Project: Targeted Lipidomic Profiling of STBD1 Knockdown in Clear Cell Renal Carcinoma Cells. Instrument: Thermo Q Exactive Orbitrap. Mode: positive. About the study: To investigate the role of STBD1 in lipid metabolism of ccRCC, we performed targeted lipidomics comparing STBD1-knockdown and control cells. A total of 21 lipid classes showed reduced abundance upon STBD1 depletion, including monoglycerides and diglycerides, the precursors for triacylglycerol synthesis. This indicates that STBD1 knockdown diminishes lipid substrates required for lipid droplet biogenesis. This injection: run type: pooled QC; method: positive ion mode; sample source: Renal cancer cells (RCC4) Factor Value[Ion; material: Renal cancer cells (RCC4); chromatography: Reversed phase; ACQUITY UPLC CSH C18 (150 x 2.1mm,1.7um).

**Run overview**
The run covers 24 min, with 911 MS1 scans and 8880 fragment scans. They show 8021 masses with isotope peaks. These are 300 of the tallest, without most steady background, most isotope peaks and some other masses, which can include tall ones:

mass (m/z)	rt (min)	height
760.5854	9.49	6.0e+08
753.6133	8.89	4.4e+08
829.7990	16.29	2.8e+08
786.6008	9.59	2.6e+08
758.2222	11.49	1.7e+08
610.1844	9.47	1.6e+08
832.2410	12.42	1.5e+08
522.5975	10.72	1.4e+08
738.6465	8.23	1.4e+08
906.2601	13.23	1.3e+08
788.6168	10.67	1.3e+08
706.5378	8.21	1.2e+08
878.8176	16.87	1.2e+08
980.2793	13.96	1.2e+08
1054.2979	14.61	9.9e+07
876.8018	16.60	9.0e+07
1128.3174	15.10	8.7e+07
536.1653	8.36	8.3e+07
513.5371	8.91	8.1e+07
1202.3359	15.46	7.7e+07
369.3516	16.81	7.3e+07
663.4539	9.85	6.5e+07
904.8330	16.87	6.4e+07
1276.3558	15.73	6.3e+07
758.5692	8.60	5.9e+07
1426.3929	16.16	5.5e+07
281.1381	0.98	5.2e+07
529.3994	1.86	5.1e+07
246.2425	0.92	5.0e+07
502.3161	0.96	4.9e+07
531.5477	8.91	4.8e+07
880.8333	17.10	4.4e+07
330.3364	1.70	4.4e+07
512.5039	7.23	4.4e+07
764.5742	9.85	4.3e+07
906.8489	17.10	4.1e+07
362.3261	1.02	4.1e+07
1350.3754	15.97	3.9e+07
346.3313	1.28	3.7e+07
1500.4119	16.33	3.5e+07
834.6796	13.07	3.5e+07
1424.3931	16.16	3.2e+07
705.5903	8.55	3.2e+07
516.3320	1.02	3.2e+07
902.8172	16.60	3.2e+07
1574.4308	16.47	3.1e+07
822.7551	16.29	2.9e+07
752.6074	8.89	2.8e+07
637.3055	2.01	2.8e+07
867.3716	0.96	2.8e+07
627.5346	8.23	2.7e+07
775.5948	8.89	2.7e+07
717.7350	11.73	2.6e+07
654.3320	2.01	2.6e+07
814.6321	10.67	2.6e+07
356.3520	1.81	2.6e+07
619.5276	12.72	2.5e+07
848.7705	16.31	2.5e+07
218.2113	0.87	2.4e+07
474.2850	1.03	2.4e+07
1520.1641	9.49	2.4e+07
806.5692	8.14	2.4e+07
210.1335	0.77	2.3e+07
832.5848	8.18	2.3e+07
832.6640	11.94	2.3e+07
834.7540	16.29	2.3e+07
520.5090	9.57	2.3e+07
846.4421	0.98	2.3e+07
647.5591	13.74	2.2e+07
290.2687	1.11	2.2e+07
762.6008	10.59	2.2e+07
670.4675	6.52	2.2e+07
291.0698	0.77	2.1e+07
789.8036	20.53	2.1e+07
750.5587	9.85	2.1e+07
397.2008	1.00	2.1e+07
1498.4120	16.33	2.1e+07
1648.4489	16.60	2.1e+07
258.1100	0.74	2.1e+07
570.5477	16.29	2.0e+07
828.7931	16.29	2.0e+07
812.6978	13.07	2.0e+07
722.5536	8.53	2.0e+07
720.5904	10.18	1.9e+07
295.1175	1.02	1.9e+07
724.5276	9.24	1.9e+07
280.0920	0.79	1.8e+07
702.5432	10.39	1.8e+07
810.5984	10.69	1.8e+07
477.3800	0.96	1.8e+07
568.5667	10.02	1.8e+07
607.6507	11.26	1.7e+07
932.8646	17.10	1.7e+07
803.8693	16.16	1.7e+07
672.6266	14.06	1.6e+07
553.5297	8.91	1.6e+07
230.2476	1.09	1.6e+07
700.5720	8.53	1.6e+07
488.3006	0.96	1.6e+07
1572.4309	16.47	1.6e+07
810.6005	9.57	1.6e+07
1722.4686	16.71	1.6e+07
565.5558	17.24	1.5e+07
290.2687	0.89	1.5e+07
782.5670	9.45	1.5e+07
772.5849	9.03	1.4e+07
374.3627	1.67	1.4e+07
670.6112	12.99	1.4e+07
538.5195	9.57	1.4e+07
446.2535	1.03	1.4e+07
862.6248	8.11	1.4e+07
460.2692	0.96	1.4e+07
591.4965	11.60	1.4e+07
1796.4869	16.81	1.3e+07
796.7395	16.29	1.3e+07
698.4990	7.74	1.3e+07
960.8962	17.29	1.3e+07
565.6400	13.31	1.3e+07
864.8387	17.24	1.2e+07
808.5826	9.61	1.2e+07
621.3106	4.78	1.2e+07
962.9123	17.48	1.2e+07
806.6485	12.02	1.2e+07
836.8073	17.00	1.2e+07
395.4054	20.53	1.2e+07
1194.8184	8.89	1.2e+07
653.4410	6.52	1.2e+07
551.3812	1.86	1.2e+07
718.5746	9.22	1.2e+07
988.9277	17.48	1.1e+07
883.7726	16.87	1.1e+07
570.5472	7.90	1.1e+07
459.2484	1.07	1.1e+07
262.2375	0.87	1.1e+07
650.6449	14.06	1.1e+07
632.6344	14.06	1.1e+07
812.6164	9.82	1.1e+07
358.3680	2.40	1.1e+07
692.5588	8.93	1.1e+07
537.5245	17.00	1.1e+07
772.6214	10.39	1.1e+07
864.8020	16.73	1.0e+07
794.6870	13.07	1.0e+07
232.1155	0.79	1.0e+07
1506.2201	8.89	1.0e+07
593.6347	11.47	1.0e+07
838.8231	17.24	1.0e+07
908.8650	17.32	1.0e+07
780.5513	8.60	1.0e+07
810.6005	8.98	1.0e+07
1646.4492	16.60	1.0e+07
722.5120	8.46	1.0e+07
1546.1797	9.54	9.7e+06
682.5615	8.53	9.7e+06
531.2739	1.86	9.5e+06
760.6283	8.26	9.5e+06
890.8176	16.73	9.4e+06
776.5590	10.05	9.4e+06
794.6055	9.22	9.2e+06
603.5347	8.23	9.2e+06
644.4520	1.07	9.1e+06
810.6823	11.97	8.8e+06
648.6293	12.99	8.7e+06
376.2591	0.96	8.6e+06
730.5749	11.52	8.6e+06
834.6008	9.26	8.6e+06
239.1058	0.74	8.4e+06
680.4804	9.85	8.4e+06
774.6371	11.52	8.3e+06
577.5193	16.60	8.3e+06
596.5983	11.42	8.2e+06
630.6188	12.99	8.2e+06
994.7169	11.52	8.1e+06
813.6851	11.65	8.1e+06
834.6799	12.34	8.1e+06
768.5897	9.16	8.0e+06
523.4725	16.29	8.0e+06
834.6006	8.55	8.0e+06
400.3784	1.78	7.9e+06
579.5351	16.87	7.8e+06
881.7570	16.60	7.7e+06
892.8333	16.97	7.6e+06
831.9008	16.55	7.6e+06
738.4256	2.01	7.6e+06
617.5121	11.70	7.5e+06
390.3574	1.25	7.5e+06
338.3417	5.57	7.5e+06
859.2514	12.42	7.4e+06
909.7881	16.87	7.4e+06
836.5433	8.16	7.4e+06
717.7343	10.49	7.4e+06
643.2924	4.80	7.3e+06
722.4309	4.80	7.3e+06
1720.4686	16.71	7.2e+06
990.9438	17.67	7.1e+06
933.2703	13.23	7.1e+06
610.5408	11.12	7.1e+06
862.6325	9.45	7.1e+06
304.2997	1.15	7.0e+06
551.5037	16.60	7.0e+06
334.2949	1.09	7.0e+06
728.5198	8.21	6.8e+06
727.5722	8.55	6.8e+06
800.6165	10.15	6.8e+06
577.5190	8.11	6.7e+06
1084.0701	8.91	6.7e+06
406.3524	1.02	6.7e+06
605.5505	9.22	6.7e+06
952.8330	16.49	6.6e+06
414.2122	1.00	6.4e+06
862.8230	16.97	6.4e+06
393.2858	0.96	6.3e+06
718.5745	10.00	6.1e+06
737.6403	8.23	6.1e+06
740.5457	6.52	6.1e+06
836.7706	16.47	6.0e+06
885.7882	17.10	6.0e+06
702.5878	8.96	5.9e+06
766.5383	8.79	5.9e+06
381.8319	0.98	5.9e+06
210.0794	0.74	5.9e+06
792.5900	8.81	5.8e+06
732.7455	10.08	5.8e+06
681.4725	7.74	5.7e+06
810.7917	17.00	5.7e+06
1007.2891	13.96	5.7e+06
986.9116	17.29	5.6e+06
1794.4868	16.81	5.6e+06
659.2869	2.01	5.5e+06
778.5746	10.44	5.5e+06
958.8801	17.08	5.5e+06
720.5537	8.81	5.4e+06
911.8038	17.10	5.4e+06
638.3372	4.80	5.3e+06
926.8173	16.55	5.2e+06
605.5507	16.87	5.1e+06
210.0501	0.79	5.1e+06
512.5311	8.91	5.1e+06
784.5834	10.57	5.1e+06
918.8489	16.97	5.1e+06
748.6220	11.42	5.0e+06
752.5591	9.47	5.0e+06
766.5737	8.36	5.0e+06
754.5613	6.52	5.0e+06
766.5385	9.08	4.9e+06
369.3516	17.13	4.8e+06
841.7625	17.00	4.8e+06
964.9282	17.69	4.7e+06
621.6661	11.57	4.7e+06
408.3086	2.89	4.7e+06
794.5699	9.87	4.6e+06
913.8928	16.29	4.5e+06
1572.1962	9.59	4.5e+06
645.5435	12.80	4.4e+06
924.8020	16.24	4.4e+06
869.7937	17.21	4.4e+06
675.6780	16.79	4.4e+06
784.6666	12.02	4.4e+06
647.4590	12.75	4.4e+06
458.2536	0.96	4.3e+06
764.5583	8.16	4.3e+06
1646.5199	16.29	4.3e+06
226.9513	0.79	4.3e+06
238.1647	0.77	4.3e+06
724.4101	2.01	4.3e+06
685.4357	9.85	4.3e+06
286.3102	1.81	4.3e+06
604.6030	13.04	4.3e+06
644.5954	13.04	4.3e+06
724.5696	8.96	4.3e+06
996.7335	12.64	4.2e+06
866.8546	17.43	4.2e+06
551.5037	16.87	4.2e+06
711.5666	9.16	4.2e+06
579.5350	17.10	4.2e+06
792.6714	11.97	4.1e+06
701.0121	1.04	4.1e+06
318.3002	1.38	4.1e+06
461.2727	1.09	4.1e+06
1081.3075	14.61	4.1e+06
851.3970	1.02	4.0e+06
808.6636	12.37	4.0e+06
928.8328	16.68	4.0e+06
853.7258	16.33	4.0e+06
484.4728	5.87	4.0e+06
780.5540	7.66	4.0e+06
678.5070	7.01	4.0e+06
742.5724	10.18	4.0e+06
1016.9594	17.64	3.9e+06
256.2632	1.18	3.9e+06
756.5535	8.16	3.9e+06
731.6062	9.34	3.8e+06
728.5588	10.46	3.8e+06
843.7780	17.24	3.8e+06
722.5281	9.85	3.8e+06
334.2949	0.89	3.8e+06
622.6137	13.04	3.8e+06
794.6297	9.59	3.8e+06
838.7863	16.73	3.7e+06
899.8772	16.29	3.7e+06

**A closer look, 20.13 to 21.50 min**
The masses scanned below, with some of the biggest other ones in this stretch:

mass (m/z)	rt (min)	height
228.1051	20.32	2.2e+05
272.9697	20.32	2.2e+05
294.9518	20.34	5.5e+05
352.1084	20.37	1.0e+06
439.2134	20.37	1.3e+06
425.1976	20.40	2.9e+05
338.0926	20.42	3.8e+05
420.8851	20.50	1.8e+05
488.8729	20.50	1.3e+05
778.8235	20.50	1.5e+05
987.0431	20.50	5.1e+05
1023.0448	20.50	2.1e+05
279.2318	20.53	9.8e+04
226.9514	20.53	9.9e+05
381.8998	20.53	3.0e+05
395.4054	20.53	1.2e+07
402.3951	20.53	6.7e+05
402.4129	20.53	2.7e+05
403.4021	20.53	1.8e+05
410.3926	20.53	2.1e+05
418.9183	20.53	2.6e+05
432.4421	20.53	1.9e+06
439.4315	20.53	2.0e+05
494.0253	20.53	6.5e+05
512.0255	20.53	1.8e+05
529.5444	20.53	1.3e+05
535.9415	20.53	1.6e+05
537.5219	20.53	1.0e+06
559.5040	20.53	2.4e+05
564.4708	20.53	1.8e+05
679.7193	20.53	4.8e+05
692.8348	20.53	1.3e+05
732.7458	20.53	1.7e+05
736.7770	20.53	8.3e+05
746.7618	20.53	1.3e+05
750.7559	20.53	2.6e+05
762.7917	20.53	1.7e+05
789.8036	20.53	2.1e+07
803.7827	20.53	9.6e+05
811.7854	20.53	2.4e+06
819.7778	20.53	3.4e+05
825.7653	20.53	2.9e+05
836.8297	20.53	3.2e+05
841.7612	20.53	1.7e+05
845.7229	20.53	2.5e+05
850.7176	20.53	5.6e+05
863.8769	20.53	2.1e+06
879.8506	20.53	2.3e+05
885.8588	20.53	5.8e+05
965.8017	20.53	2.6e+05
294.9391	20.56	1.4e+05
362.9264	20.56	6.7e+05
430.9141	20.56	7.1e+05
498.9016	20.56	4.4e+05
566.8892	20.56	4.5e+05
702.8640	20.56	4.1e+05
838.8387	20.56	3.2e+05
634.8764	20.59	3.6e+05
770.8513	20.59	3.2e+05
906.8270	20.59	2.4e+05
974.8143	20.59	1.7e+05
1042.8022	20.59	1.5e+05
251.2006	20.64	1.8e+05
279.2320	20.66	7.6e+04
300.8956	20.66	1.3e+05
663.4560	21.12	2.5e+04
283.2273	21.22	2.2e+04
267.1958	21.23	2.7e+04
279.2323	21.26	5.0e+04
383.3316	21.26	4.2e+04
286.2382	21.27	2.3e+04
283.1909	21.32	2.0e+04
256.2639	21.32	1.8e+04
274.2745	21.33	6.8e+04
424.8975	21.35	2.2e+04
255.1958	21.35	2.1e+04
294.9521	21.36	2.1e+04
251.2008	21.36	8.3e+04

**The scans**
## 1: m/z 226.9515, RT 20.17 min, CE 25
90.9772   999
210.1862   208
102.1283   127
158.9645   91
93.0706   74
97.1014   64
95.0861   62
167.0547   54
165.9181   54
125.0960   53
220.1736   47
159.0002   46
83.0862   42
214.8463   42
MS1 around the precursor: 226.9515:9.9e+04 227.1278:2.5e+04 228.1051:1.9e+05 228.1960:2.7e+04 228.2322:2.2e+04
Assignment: Likely salt cluster ion.

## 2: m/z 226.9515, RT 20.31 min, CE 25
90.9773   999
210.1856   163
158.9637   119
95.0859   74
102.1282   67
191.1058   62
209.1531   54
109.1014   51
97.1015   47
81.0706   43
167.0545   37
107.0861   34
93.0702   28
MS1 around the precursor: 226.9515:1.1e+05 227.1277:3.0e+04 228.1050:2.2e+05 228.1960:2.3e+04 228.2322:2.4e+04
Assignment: Likely salt cluster ion.

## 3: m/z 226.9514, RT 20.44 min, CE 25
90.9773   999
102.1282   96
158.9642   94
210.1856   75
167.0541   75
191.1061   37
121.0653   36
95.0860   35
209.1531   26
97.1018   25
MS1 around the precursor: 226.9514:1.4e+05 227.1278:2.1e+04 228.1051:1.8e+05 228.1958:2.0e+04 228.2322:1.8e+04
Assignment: Likely salt cluster ion.

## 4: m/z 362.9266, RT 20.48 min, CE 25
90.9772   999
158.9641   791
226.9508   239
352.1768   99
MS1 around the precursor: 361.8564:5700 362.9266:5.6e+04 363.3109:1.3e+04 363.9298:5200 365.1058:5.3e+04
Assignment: Likely salt cluster ion.

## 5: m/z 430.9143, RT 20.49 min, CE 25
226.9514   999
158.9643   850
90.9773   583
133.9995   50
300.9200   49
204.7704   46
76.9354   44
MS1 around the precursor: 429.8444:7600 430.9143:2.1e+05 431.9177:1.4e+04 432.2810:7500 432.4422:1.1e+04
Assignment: Likely salt cluster ion.

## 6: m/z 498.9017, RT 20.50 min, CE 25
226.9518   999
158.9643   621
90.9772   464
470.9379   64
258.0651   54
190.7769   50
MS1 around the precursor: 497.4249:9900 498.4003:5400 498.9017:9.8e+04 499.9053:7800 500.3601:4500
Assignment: Likely salt cluster ion.

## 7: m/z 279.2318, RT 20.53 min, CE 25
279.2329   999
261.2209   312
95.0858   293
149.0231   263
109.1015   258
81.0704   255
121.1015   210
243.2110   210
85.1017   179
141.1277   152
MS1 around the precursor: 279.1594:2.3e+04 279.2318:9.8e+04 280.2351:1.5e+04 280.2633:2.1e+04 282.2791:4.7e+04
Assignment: Ion formula C18H31O2+; adduct and structure open.
Peaks: 279.2329 precursor; 243.2110 C18H27+; 141.1277 C9H17O+; 121.1015 C9H13+; 109.1015 C8H13+; 95.0858 C7H11+; 85.1017 C6H13+; 81.0704 C6H9+

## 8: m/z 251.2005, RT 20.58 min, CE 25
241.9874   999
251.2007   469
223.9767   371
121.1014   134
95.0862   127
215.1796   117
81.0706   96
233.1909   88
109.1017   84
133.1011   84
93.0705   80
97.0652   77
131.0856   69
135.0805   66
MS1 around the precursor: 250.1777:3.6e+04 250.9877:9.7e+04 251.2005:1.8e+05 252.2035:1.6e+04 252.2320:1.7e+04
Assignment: Ion formula C16H27O2+; adduct and structure open.

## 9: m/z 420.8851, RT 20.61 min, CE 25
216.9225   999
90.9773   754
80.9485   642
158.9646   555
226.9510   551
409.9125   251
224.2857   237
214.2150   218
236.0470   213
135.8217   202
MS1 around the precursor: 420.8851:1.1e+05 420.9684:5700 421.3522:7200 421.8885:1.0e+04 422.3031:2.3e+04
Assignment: Likely inorganic or metal-containing ion.

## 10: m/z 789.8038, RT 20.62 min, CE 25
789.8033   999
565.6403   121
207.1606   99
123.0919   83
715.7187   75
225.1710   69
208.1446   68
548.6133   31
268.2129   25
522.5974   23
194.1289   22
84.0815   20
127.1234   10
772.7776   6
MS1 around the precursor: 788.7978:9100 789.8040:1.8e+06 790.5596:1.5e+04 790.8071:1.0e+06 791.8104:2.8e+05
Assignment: Fragments with one fitting formula: 127.1234 C7H15N2+, 123.0919 C7H11N2+, 84.0815 C5H10N+.

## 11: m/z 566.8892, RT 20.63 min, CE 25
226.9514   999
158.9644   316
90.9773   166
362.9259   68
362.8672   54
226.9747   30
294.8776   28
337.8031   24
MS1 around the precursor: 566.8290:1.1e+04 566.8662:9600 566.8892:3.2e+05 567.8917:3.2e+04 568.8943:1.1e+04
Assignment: Likely salt cluster ion.

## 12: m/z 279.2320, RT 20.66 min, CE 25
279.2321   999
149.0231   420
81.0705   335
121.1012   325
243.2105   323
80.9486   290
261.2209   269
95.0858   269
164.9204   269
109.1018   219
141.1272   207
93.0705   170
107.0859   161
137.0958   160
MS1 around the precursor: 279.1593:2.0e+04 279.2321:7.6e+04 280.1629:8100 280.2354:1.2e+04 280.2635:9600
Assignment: Ion formula C18H31O2+; adduct and structure open.
Peaks: 279.2321 precursor; 141.1272 C9H17O+; 137.0958 C9H13O+; 121.1012 C9H13+; 109.1018 C8H13+; 107.0859 C8H11+; 95.0858 C7H11+; 93.0705 C7H9+; 81.0705 C6H9+

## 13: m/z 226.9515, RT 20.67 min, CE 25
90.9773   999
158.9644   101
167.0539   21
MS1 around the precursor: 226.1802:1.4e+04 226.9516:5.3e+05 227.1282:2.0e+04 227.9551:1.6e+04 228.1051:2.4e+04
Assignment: Likely salt cluster ion.

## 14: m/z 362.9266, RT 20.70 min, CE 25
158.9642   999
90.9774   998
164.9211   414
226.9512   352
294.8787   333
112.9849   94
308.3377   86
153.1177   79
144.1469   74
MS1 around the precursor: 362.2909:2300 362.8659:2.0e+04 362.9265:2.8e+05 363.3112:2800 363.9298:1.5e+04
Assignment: Likely salt cluster ion.

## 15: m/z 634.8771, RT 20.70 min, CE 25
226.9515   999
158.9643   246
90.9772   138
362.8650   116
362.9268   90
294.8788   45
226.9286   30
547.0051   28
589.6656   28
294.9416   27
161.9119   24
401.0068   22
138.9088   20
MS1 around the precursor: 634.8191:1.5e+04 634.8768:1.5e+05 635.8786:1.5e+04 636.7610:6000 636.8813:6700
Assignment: Likely salt cluster ion.

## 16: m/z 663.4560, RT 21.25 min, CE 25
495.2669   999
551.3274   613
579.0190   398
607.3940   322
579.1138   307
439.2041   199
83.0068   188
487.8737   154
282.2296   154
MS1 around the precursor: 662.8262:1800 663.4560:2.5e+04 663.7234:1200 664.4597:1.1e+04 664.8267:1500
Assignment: Ion formula C42H64O4P+; adduct and structure open. This scan alone may not settle the call.

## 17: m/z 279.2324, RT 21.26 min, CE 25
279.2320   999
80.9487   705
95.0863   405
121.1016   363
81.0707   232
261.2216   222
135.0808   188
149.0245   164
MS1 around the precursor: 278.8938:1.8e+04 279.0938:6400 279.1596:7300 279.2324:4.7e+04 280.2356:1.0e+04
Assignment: Ion formula C18H31O2+; adduct and structure open. This scan alone may not settle the call. The spectrum may be mixed.
Peaks: 279.2320 precursor; 261.2216 C18H29O+; 135.0808 C9H11O+; 121.1016 C9H13+; 95.0863 C7H11+; 81.0707 C6H9+

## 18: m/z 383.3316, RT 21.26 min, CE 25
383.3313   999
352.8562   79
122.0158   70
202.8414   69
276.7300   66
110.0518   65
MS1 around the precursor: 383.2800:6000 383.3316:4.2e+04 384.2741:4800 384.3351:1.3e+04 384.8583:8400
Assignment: Ion formula probably C27H43O+. This scan alone may not settle the call.

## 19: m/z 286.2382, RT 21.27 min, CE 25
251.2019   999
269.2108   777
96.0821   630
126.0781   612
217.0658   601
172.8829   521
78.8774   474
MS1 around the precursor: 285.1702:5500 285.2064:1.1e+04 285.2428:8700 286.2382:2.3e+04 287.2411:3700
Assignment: Ion formula probably C16H32NO3+.

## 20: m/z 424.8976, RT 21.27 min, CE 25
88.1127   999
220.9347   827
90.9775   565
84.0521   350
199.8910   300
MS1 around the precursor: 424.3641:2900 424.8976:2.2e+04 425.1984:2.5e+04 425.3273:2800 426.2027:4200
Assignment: Likely inorganic or metal-containing ion. This scan alone may not settle the call. The spectrum may be mixed.

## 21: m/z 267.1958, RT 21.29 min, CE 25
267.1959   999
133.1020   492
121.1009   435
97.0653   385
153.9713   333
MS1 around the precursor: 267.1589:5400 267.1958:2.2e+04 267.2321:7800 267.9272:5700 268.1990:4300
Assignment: Ion formula probably C16H27O3+. The spectrum may be mixed.
Peaks: 267.1959 precursor; 133.1020 C10H13+; 121.1009 C9H13+; 97.0653 C6H9O+
Candidates for C16H26O3 [M+H]+, with the chance of each: Armatin c, COC1OC2CCC3=CC(O)CC(C)C3(C)C2C1C (0.35); FA 16:3+1O, CCC=CCC1C(=O)CCC1CCCCCC(=O)O (0.06); C=CC1(C)CCC(C(=C)C)C(O)(C(=O)OC(C)C)C1 (0.05); something else (0.54)

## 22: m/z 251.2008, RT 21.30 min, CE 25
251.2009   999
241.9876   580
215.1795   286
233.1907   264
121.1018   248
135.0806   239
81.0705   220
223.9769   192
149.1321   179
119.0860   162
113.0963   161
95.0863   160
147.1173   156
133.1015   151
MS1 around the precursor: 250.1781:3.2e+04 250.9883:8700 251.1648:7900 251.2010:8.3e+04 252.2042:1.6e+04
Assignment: Ion formula C16H27O2+; adduct and structure open.
Peaks: 251.2009 precursor; 233.1907 C16H25O+; 215.1795 C16H23+; 147.1173 C11H15+; 135.0806 C9H11O+; 133.1015 C10H13+; 121.1018 C9H13+; 119.0860 C9H11+; 113.0963 C7H13O+; 95.0863 C7H11+; 81.0705 C6H9+

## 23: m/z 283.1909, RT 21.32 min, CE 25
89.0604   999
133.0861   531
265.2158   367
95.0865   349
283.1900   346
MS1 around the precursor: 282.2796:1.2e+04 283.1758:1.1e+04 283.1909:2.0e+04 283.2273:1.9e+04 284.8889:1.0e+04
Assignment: Ion formula probably C16H27O4+. This scan alone may not settle the call. The spectrum may be mixed.
Peaks: 283.1900 precursor; 95.0865 C7H11+

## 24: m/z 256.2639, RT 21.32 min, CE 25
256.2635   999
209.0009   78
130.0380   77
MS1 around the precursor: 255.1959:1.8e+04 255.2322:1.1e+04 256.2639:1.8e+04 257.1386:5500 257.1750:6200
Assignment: Ion formula probably C16H34NO+. This ion alone may not settle the call.

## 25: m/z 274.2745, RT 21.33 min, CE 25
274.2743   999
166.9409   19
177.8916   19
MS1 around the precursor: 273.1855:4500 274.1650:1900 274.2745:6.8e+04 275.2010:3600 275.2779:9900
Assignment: Ion formula probably C16H36NO2+. This scan alone may not settle the call.

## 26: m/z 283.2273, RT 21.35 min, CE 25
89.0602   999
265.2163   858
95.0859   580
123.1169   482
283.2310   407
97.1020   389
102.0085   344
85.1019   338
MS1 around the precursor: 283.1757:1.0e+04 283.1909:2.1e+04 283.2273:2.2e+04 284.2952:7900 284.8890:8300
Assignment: Likely formula C17H30O3 ([M+H]+, ion C17H31O3+). The spectrum may be mixed.
Peaks: 283.2310 precursor; 123.1169 C9H15+; 97.1020 C7H13+; 95.0859 C7H11+; 85.1019 C6H13+

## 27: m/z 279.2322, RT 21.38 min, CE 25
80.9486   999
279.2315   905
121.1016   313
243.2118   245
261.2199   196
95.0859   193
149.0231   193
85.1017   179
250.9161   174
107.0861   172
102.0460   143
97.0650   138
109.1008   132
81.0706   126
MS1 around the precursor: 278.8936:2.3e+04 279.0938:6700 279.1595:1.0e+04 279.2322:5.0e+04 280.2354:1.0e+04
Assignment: Fragments with one fitting formula: 121.1016 C9H13+, 107.0861 C8H11+, 97.0650 C6H9O+, 95.0859 C7H11+, 85.1017 C6H13+, 81.0706 C6H9+. The spectrum may be mixed.

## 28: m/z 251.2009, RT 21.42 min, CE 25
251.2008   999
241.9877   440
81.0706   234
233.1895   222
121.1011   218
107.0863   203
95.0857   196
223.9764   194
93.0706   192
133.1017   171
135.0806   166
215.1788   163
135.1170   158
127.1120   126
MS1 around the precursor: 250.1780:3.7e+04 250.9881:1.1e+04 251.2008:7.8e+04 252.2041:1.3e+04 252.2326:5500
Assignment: Ion formula C16H27O2+; adduct and structure open.
Peaks: 251.2008 precursor; 135.1170 C10H15+; 135.0806 C9H11O+; 133.1017 C10H13+; 127.1120 C8H15O+; 121.1011 C9H13+; 107.0863 C8H11+; 95.0857 C7H11+; 93.0706 C7H9+; 81.0706 C6H9+

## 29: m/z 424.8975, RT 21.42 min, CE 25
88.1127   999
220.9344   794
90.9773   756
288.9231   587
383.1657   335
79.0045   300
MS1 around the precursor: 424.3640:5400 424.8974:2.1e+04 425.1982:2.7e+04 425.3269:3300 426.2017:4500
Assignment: Likely inorganic or metal-containing ion. The spectrum may be mixed.

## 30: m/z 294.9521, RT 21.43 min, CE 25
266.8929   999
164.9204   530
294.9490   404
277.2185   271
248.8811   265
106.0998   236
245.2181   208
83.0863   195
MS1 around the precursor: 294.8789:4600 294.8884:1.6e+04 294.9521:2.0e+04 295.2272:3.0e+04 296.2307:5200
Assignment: Likely inorganic or metal-containing ion. The spectrum may be mixed.

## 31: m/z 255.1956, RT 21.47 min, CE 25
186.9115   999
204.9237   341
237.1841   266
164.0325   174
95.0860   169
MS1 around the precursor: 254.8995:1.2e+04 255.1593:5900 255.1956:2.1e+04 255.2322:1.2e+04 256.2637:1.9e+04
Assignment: Ion formula C15H27O3+; adduct and structure open. This ion alone may not settle the call. Some main peaks are unassigned, so the spectrum may be mixed. The spectrum may be mixed.

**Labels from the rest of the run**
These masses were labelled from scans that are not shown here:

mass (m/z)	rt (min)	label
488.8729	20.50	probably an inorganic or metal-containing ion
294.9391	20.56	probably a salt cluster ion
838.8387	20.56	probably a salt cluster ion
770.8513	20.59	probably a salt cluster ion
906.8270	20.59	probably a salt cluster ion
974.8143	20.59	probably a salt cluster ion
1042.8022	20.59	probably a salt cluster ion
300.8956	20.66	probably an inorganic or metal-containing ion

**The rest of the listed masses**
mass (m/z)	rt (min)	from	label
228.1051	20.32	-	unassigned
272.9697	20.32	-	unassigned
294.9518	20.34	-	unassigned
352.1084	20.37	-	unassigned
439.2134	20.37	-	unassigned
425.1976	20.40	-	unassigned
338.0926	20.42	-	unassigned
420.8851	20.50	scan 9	probably an inorganic or metal-containing ion
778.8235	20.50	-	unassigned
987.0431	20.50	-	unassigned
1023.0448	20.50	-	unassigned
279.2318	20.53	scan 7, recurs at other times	C18H31O2+ (perhaps background, or a peak's tail)
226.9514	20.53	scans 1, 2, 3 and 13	probably a salt cluster ion
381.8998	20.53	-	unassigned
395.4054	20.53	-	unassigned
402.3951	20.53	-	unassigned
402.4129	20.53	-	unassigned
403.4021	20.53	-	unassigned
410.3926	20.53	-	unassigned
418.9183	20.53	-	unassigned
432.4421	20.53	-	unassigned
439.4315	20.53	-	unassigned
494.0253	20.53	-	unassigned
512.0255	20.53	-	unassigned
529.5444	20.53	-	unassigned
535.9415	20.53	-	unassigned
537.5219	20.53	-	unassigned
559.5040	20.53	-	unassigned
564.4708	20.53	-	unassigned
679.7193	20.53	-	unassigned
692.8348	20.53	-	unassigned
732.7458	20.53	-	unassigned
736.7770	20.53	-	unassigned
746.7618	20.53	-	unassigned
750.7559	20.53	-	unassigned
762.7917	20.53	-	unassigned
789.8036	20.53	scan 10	unassigned
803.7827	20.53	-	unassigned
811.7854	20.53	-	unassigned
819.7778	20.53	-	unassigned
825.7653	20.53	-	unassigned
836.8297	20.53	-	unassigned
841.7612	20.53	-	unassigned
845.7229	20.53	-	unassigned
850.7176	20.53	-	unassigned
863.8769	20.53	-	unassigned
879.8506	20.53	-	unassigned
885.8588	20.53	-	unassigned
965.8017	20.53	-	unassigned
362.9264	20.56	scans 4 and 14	probably a salt cluster ion
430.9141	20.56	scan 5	probably a salt cluster ion
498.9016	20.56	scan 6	probably a salt cluster ion
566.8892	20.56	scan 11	probably a salt cluster ion
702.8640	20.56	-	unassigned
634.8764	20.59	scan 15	probably a salt cluster ion
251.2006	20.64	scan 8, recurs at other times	probably C16H27O2+ (perhaps background, or a peak's tail)
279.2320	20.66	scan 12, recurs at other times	C18H31O2+ (perhaps background, or a peak's tail)
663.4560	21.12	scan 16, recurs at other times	probably C42H64O4P+ (perhaps background, or a peak's tail)
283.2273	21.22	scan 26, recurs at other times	probably C17H30O3 [M+H]+ (the spectrum may be mixed) (perhaps background, or a peak's tail)
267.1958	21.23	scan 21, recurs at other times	tentatively C16H27O3+ (the spectrum may be mixed) (perhaps background, or a peak's tail)
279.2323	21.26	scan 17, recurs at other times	probably C18H31O2+ (the spectrum may be mixed) (perhaps background, or a peak's tail)
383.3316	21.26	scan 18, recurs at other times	tentatively C27H43O+ (perhaps background, or a peak's tail)
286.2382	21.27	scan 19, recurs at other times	tentatively C16H32NO3+ (perhaps background, or a peak's tail)
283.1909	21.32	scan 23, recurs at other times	tentatively C16H27O4+ (the spectrum may be mixed) (perhaps background, or a peak's tail)
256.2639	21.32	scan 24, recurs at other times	tentatively C16H34NO+ (perhaps background, or a peak's tail)
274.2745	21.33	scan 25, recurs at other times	tentatively C16H36NO2+ (perhaps background, or a peak's tail)
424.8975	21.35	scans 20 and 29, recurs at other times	probably an inorganic or metal-containing ion (perhaps background, or a peak's tail)
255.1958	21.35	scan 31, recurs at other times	probably C15H27O3+ (the spectrum may be mixed) (perhaps background, or a peak's tail)
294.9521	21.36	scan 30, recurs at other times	probably an inorganic or metal-containing ion (perhaps background, or a peak's tail)
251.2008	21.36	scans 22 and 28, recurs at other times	C16H27O2+ (perhaps background, or a peak's tail)